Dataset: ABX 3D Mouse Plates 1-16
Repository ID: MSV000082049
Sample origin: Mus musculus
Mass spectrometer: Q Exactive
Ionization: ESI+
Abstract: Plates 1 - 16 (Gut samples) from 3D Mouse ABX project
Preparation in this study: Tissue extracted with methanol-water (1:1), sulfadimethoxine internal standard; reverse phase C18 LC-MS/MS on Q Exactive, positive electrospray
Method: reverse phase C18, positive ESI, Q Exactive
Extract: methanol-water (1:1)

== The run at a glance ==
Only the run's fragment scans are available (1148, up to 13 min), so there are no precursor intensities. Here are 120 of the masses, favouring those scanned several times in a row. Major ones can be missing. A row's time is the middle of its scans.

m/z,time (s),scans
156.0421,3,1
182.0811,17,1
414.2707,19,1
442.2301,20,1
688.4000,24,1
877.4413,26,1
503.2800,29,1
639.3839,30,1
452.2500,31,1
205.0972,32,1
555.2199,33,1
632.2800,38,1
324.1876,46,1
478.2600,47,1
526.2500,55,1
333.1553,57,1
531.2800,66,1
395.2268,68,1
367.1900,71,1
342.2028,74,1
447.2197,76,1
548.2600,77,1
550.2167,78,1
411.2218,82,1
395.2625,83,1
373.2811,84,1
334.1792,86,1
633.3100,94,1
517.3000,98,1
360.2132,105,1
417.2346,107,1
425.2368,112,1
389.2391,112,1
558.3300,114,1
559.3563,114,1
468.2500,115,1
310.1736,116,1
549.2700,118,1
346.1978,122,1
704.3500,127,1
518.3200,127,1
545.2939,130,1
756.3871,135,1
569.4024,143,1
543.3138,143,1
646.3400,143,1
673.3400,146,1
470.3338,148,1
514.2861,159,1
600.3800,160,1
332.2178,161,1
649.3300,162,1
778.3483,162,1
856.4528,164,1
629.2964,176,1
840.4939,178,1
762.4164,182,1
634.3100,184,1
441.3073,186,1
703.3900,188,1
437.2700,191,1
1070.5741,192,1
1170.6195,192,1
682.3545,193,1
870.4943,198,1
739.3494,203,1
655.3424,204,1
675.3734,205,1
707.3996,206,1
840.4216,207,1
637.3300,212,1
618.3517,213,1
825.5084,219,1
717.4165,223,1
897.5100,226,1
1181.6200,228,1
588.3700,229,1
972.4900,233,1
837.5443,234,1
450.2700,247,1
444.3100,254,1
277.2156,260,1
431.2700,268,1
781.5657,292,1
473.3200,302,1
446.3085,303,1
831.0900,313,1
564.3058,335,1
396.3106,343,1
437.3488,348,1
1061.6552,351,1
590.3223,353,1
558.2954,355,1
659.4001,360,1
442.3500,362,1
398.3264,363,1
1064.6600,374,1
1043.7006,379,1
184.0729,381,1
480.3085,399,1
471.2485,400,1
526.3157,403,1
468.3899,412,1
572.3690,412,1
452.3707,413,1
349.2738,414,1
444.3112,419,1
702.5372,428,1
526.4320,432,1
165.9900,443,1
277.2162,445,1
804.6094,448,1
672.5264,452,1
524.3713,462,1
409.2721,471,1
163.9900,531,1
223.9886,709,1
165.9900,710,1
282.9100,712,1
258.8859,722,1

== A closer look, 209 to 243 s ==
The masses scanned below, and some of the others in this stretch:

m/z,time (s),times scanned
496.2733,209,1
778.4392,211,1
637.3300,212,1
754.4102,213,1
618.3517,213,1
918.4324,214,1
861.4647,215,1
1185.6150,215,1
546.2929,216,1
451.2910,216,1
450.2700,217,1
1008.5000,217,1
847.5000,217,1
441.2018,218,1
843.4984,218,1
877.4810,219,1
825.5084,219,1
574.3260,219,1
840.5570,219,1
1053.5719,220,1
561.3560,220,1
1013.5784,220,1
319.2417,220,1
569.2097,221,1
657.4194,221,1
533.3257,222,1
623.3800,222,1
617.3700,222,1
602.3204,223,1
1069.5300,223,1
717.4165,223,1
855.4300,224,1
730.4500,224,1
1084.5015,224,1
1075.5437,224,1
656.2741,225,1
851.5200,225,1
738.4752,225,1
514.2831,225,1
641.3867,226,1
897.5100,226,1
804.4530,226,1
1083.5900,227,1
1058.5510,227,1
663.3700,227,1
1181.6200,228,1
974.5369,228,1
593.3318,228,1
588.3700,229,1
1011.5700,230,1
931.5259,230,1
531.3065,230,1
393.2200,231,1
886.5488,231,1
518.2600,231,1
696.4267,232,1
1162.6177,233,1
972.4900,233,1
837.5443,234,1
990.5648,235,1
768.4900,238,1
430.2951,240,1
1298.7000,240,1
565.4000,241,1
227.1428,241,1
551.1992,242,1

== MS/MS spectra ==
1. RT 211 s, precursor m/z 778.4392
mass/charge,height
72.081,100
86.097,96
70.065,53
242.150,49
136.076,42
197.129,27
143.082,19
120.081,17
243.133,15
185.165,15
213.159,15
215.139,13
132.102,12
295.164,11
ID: Tentative composition C37H60N7O11+.
Fragment ions: 70.065 = C4H8N+; 72.081 = C4H10N+; 86.097 = C5H12N+; 132.102 = C6H14NO2+; 136.076 = C8H10NO+; 143.082 = C6H11N2O2+; 185.165 = C10H21N2O+; 197.129 = C10H17N2O2+; 213.159 = C11H21N2O2+; 215.139 = C10H19N2O3+; 242.150 = C11H20N3O3+; 243.133 = C11H19N2O4+; 295.164 = C13H21N5O3+•

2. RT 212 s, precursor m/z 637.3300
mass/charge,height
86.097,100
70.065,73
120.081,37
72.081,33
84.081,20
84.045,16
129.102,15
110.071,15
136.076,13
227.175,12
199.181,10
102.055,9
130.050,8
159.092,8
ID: Fragments with one fitting formula: 159.092 C10H11N2+, 136.076 C8H10NO+, 130.050 C5H8NO3+, 110.071 C5H8N3+, 102.055 C4H8NO2+, 86.097 C5H12N+, 84.081 C5H10N+, 84.045 C4H6NO+, 72.081 C4H10N+, 70.065 C4H8N+.

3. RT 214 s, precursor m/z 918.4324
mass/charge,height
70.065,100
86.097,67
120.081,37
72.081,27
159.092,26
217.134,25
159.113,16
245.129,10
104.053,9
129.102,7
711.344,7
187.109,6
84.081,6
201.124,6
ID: Fragments with one fitting formula: 159.113 C7H15N2O2+, 159.092 C10H11N2+, 86.097 C5H12N+, 84.081 C5H10N+, 72.081 C4H10N+, 70.065 C4H8N+.

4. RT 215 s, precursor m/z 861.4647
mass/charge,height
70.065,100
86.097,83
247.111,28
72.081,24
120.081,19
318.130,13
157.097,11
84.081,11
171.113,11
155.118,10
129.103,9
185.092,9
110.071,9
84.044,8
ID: Fragments with one fitting formula: 171.113 C8H15N2O2+, 157.097 C7H13N2O2+, 155.118 C8H15N2O+, 110.071 C5H8N3+, 86.097 C5H12N+, 84.081 C5H10N+, 84.044 C4H6NO+, 72.081 C4H10N+, 70.065 C4H8N+.

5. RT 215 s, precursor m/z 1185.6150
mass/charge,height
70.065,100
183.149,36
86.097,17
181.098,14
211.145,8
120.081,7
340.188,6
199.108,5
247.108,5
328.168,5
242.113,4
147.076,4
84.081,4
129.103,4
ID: Tentative composition C53H86N12NaO17+. Another ion of the same compound would help confirm this.
Fragment ions: 70.065 = C4H8N+; 86.097 = C5H12N+; 181.098 = C9H13N2O2+; 183.149 = C10H19N2O+; 199.108 = C9H15N2O3+; 242.113 = C9H13N7Na+; 247.108 = C13H15N2O3+

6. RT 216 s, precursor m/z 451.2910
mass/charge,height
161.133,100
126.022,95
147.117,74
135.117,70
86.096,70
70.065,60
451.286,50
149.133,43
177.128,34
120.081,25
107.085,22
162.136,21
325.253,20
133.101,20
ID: Fragments with one fitting formula: 161.133 C12H17+, 149.133 C11H17+, 147.117 C11H15+, 135.117 C10H15+, 133.101 C10H13+, 107.085 C8H11+, 86.096 C5H12N+, 70.065 C4H8N+. Tentative formulas, best first: C23H39N4O5+, score 0.26.

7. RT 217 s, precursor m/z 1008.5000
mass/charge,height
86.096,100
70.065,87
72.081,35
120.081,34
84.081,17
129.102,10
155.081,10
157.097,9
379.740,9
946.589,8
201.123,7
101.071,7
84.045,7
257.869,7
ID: Fragments with one fitting formula: 101.071 C4H9N2O+, 86.096 C5H12N+, 84.081 C5H10N+, 84.045 C4H6NO+, 72.081 C4H10N+, 70.065 C4H8N+.

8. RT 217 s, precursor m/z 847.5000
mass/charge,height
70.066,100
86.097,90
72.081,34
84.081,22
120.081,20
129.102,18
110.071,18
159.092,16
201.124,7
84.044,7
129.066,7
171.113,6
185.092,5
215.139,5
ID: Fragments with one fitting formula: 171.113 C8H15N2O2+, 159.092 C10H11N2+, 129.066 C5H9N2O2+, 110.071 C5H8N3+, 86.097 C5H12N+, 84.081 C5H10N+, 84.044 C4H6NO+, 72.081 C4H10N+, 70.066 C4H8N+.

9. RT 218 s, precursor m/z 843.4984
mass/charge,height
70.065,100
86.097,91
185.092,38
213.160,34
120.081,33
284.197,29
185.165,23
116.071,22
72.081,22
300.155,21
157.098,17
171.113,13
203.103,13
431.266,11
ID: Fragments with one fitting formula: 171.113 C8H15N2O2+, 116.071 C5H10NO2+, 86.097 C5H12N+, 72.081 C4H10N+, 70.065 C4H8N+.

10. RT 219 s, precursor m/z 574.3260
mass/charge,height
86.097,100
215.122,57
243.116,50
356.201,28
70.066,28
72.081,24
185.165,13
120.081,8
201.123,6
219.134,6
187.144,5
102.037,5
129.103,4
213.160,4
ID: Tentative composition C26H48N5O7S+.
Fragment ions: 70.066 = C4H8N+; 72.081 = C4H10N+; 86.097 = C5H12N+; 102.037 = C4H8NS+; 185.165 = C10H21N2O+; 187.144 = C9H19N2O2+; 201.123 = C9H17N2O3+; 213.160 = C11H21N2O2+; 215.122 = C10H19N2OS+; 219.134 = C9H19N2O4+; 356.201 = C17H30N3O3S+

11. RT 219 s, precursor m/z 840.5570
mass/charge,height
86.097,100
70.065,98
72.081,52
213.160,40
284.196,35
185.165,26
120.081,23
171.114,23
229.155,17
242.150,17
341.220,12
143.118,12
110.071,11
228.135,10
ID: C40H74N9O10+; most likely C40H73N9O10 as [M+H]+. No structure assigned.
Fragment ions: 70.065 = C4H8N+; 72.081 = C4H10N+; 86.097 = C5H12N+; 110.071 = C5H8N3+; 143.118 = C7H15N2O+; 171.114 = C8H15N2O2+; 185.165 = C10H21N2O+; 213.160 = C11H21N2O2+; 228.135 = C10H18N3O3+; 229.155 = C11H21N2O3+; 242.150 = C11H20N3O3+; 284.196 = C12H24N6O2+•

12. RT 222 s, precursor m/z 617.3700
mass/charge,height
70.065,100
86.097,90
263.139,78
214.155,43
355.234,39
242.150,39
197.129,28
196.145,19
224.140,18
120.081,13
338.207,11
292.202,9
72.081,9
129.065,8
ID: Fragments with one fitting formula: 129.065 C5H9N2O2+, 86.097 C5H12N+, 72.081 C4H10N+, 70.065 C4H8N+. Tentative formulas, best first: C36H49N4O5+, score 0.09.

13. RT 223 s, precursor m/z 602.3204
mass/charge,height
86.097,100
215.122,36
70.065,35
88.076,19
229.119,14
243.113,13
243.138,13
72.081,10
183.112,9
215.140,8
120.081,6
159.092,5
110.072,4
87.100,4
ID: Fragments with one fitting formula: 88.076 C4H10NO+, 86.097 C5H12N+, 72.081 C4H10N+, 70.065 C4H8N+.

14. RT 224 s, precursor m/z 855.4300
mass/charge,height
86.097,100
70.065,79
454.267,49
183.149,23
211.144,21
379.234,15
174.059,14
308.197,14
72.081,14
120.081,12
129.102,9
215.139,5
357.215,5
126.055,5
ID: Fragments with one fitting formula: 86.097 C5H12N+, 72.081 C4H10N+, 70.065 C4H8N+.

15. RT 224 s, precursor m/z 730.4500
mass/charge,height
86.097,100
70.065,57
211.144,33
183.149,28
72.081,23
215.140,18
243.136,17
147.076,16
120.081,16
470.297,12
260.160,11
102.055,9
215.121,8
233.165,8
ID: Fragments with one fitting formula: 147.076 C5H11N2O3+, 102.055 C4H8NO2+, 86.097 C5H12N+, 72.081 C4H10N+, 70.065 C4H8N+.

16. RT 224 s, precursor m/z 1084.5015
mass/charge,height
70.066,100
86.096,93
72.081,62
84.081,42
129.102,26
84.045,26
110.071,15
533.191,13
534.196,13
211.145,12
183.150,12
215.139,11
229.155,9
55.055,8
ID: Fragments with one fitting formula: 110.071 C5H8N3+, 86.096 C5H12N+, 84.081 C5H10N+, 84.045 C4H6NO+, 72.081 C4H10N+, 70.066 C4H8N+, 55.055 C4H7+.

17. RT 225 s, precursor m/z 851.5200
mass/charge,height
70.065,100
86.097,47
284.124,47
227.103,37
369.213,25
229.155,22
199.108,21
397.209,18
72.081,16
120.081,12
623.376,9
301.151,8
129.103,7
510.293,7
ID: Fragments with one fitting formula: 86.097 C5H12N+, 72.081 C4H10N+, 70.065 C4H8N+.

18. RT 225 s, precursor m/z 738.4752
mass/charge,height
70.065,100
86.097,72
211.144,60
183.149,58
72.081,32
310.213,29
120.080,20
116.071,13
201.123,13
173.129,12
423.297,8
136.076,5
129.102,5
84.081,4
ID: C36H64N7O9+; most likely C36H63N7O9 as [M+H]+. No structure assigned. Likely class: Polypeptides.
Fragment ions: 70.065 = C4H8N+; 72.081 = C4H10N+; 84.081 = C5H10N+; 86.097 = C5H12N+; 116.071 = C5H10NO2+; 136.076 = C8H10NO+; 173.129 = C8H17N2O2+; 183.149 = C10H19N2O+; 201.123 = C9H17N2O3+; 211.144 = C11H19N2O2+; 310.213 = C16H28N3O3+

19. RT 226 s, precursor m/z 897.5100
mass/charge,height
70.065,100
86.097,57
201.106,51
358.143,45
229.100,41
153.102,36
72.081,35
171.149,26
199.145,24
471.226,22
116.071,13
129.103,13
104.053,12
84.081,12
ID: Fragments with one fitting formula: 171.149 C9H19N2O+, 153.102 C8H13N2O+, 116.071 C5H10NO2+, 86.097 C5H12N+, 84.081 C5H10N+, 72.081 C4H10N+, 70.065 C4H8N+.

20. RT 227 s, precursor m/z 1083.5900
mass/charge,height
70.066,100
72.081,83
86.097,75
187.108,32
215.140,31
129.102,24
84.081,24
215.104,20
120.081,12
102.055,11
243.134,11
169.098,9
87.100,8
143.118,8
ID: Fragments with one fitting formula: 143.118 C7H15N2O+, 102.055 C4H8NO2+, 86.097 C5H12N+, 84.081 C5H10N+, 72.081 C4H10N+, 70.066 C4H8N+.

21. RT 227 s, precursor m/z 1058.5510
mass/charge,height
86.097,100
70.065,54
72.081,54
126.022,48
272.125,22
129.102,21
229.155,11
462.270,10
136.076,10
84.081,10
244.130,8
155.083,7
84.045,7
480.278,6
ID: Tentative composition C52H77N9NaO13+. Another ion of the same compound would help confirm this.
Fragment ions: 70.065 = C4H8N+; 72.081 = C4H10N+; 84.045 = C4H6NO+; 84.081 = C5H10N+; 86.097 = C5H12N+; 136.076 = C8H10NO+

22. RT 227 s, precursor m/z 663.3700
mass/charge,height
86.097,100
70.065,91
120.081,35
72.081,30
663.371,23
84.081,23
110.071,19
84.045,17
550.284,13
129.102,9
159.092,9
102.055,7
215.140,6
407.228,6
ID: C30H52N6NaO9+; most likely C30H52N6O9 as [M+Na]+. No structure assigned. Another ion of the same compound would help confirm this.
Fragment ions: 70.065 = C4H8N+; 72.081 = C4H10N+; 84.045 = C4H6NO+; 84.081 = C5H10N+; 86.097 = C5H12N+; 102.055 = C4H8NO2+; 110.071 = C5H8N3+; 159.092 = C10H11N2+; 550.284 = C24H41N5NaO8+; 663.371 = C30H52N6NaO9+ (precursor)

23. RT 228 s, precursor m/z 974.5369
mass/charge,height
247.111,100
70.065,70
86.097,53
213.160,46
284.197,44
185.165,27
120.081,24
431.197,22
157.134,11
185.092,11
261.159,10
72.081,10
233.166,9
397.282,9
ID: Fragments with one fitting formula: 157.134 C8H17N2O+, 86.097 C5H12N+, 72.081 C4H10N+, 70.065 C4H8N+.

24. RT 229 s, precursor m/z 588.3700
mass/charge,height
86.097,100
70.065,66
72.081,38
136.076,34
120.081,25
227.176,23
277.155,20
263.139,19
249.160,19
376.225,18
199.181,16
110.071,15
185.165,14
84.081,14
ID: Fragments with one fitting formula: 136.076 C8H10NO+, 110.071 C5H8N3+, 86.097 C5H12N+, 84.081 C5H10N+, 72.081 C4H10N+, 70.065 C4H8N+.

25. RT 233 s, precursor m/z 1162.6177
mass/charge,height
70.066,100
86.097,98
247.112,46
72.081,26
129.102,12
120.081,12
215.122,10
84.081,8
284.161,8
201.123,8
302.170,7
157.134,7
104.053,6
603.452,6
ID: Fragments with one fitting formula: 157.134 C8H17N2O+, 86.097 C5H12N+, 84.081 C5H10N+, 72.081 C4H10N+, 70.066 C4H8N+.

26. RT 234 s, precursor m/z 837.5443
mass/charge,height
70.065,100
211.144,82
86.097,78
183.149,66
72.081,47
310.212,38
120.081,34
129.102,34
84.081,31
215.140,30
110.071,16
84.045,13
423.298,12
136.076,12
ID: Tentative composition C41H73N8O10+.
Fragment ions: 70.065 = C4H8N+; 72.081 = C4H10N+; 84.045 = C4H6NO+; 84.081 = C5H10N+; 86.097 = C5H12N+; 110.071 = C5H8N3+; 136.076 = C8H10NO+; 183.149 = C10H19N2O+; 211.144 = C11H19N2O2+; 215.140 = C10H19N2O3+; 310.212 = C16H28N3O3+

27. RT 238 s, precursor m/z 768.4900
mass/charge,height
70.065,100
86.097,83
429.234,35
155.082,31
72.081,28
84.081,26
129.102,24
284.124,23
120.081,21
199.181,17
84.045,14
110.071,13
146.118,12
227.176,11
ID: Fragments with one fitting formula: 155.082 C7H11N2O2+, 146.118 C7H16NO2+, 110.071 C5H8N3+, 86.097 C5H12N+, 84.081 C5H10N+, 84.045 C4H6NO+, 72.081 C4H10N+, 70.065 C4H8N+.

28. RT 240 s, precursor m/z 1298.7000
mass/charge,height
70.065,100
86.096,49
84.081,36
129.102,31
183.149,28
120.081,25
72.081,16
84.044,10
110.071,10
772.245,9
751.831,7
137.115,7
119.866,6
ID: Fragments with one fitting formula: 110.071 C5H8N3+, 86.096 C5H12N+, 84.081 C5H10N+, 84.044 C4H6NO+, 72.081 C4H10N+, 70.065 C4H8N+.

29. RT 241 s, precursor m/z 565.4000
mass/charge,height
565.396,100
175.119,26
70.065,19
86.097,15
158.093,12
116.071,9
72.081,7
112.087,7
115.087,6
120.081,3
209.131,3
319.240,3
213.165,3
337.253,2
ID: Fragments with one fitting formula: 116.071 C5H10NO2+, 115.087 C5H11N2O+, 112.087 C5H10N3+, 86.097 C5H12N+, 72.081 C4H10N+, 70.065 C4H8N+.

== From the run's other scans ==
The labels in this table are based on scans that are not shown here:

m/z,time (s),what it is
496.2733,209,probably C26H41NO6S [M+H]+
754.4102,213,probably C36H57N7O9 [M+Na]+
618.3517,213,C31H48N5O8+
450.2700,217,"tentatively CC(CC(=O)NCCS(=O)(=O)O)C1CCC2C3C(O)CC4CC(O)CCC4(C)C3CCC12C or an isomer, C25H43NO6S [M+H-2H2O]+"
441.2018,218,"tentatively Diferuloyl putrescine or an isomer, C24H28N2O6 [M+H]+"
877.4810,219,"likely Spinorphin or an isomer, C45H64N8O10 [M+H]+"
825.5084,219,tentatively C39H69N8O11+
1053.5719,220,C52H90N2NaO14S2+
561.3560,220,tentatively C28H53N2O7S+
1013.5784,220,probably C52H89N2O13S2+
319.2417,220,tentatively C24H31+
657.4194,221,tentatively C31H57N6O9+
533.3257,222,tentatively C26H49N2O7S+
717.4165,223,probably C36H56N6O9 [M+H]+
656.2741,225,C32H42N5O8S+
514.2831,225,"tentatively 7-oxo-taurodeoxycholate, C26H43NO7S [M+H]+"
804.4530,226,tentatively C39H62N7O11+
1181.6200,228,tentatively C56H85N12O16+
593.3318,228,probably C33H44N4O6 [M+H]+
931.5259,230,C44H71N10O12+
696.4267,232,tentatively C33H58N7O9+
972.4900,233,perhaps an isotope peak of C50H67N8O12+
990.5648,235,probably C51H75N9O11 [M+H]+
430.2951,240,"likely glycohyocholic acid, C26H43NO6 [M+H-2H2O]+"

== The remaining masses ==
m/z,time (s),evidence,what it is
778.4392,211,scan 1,tentatively C37H60N7O11+
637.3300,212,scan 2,not assigned
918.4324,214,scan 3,not assigned
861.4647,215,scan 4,not assigned
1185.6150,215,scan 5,tentatively C53H86N12NaO17+
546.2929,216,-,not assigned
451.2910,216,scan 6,not assigned
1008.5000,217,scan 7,not assigned
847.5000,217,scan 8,not assigned
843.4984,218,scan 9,not assigned
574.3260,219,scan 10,tentatively C26H48N5O7S+
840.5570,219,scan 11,probably C40H73N9O10 [M+H]+
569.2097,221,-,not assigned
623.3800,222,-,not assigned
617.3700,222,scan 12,not assigned
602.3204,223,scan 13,not assigned
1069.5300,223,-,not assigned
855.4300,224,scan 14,not assigned
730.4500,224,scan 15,not assigned
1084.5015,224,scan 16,not assigned
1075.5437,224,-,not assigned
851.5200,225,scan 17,not assigned
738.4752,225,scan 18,probably C36H63N7O9 [M+H]+
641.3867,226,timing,probably [M+H]+ of the molecule that gives 663.3700 (C30H52N6O9)
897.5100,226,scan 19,not assigned
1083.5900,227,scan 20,not assigned
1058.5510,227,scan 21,tentatively C52H77N9NaO13+
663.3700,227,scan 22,probably C30H52N6O9 [M+Na]+
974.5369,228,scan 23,not assigned
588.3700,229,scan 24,not assigned
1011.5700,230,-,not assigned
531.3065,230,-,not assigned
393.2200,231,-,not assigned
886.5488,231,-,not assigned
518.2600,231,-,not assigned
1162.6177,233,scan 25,not assigned
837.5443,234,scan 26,tentatively C41H73N8O10+
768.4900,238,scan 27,not assigned
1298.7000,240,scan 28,not assigned
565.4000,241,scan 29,not assigned
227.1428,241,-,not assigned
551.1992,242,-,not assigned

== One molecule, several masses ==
- At 227 s, 2 masses probably come from one molecule, C30H52N6O9: 663.3700 [M+Na]+ and 641.3867 [M+H]+.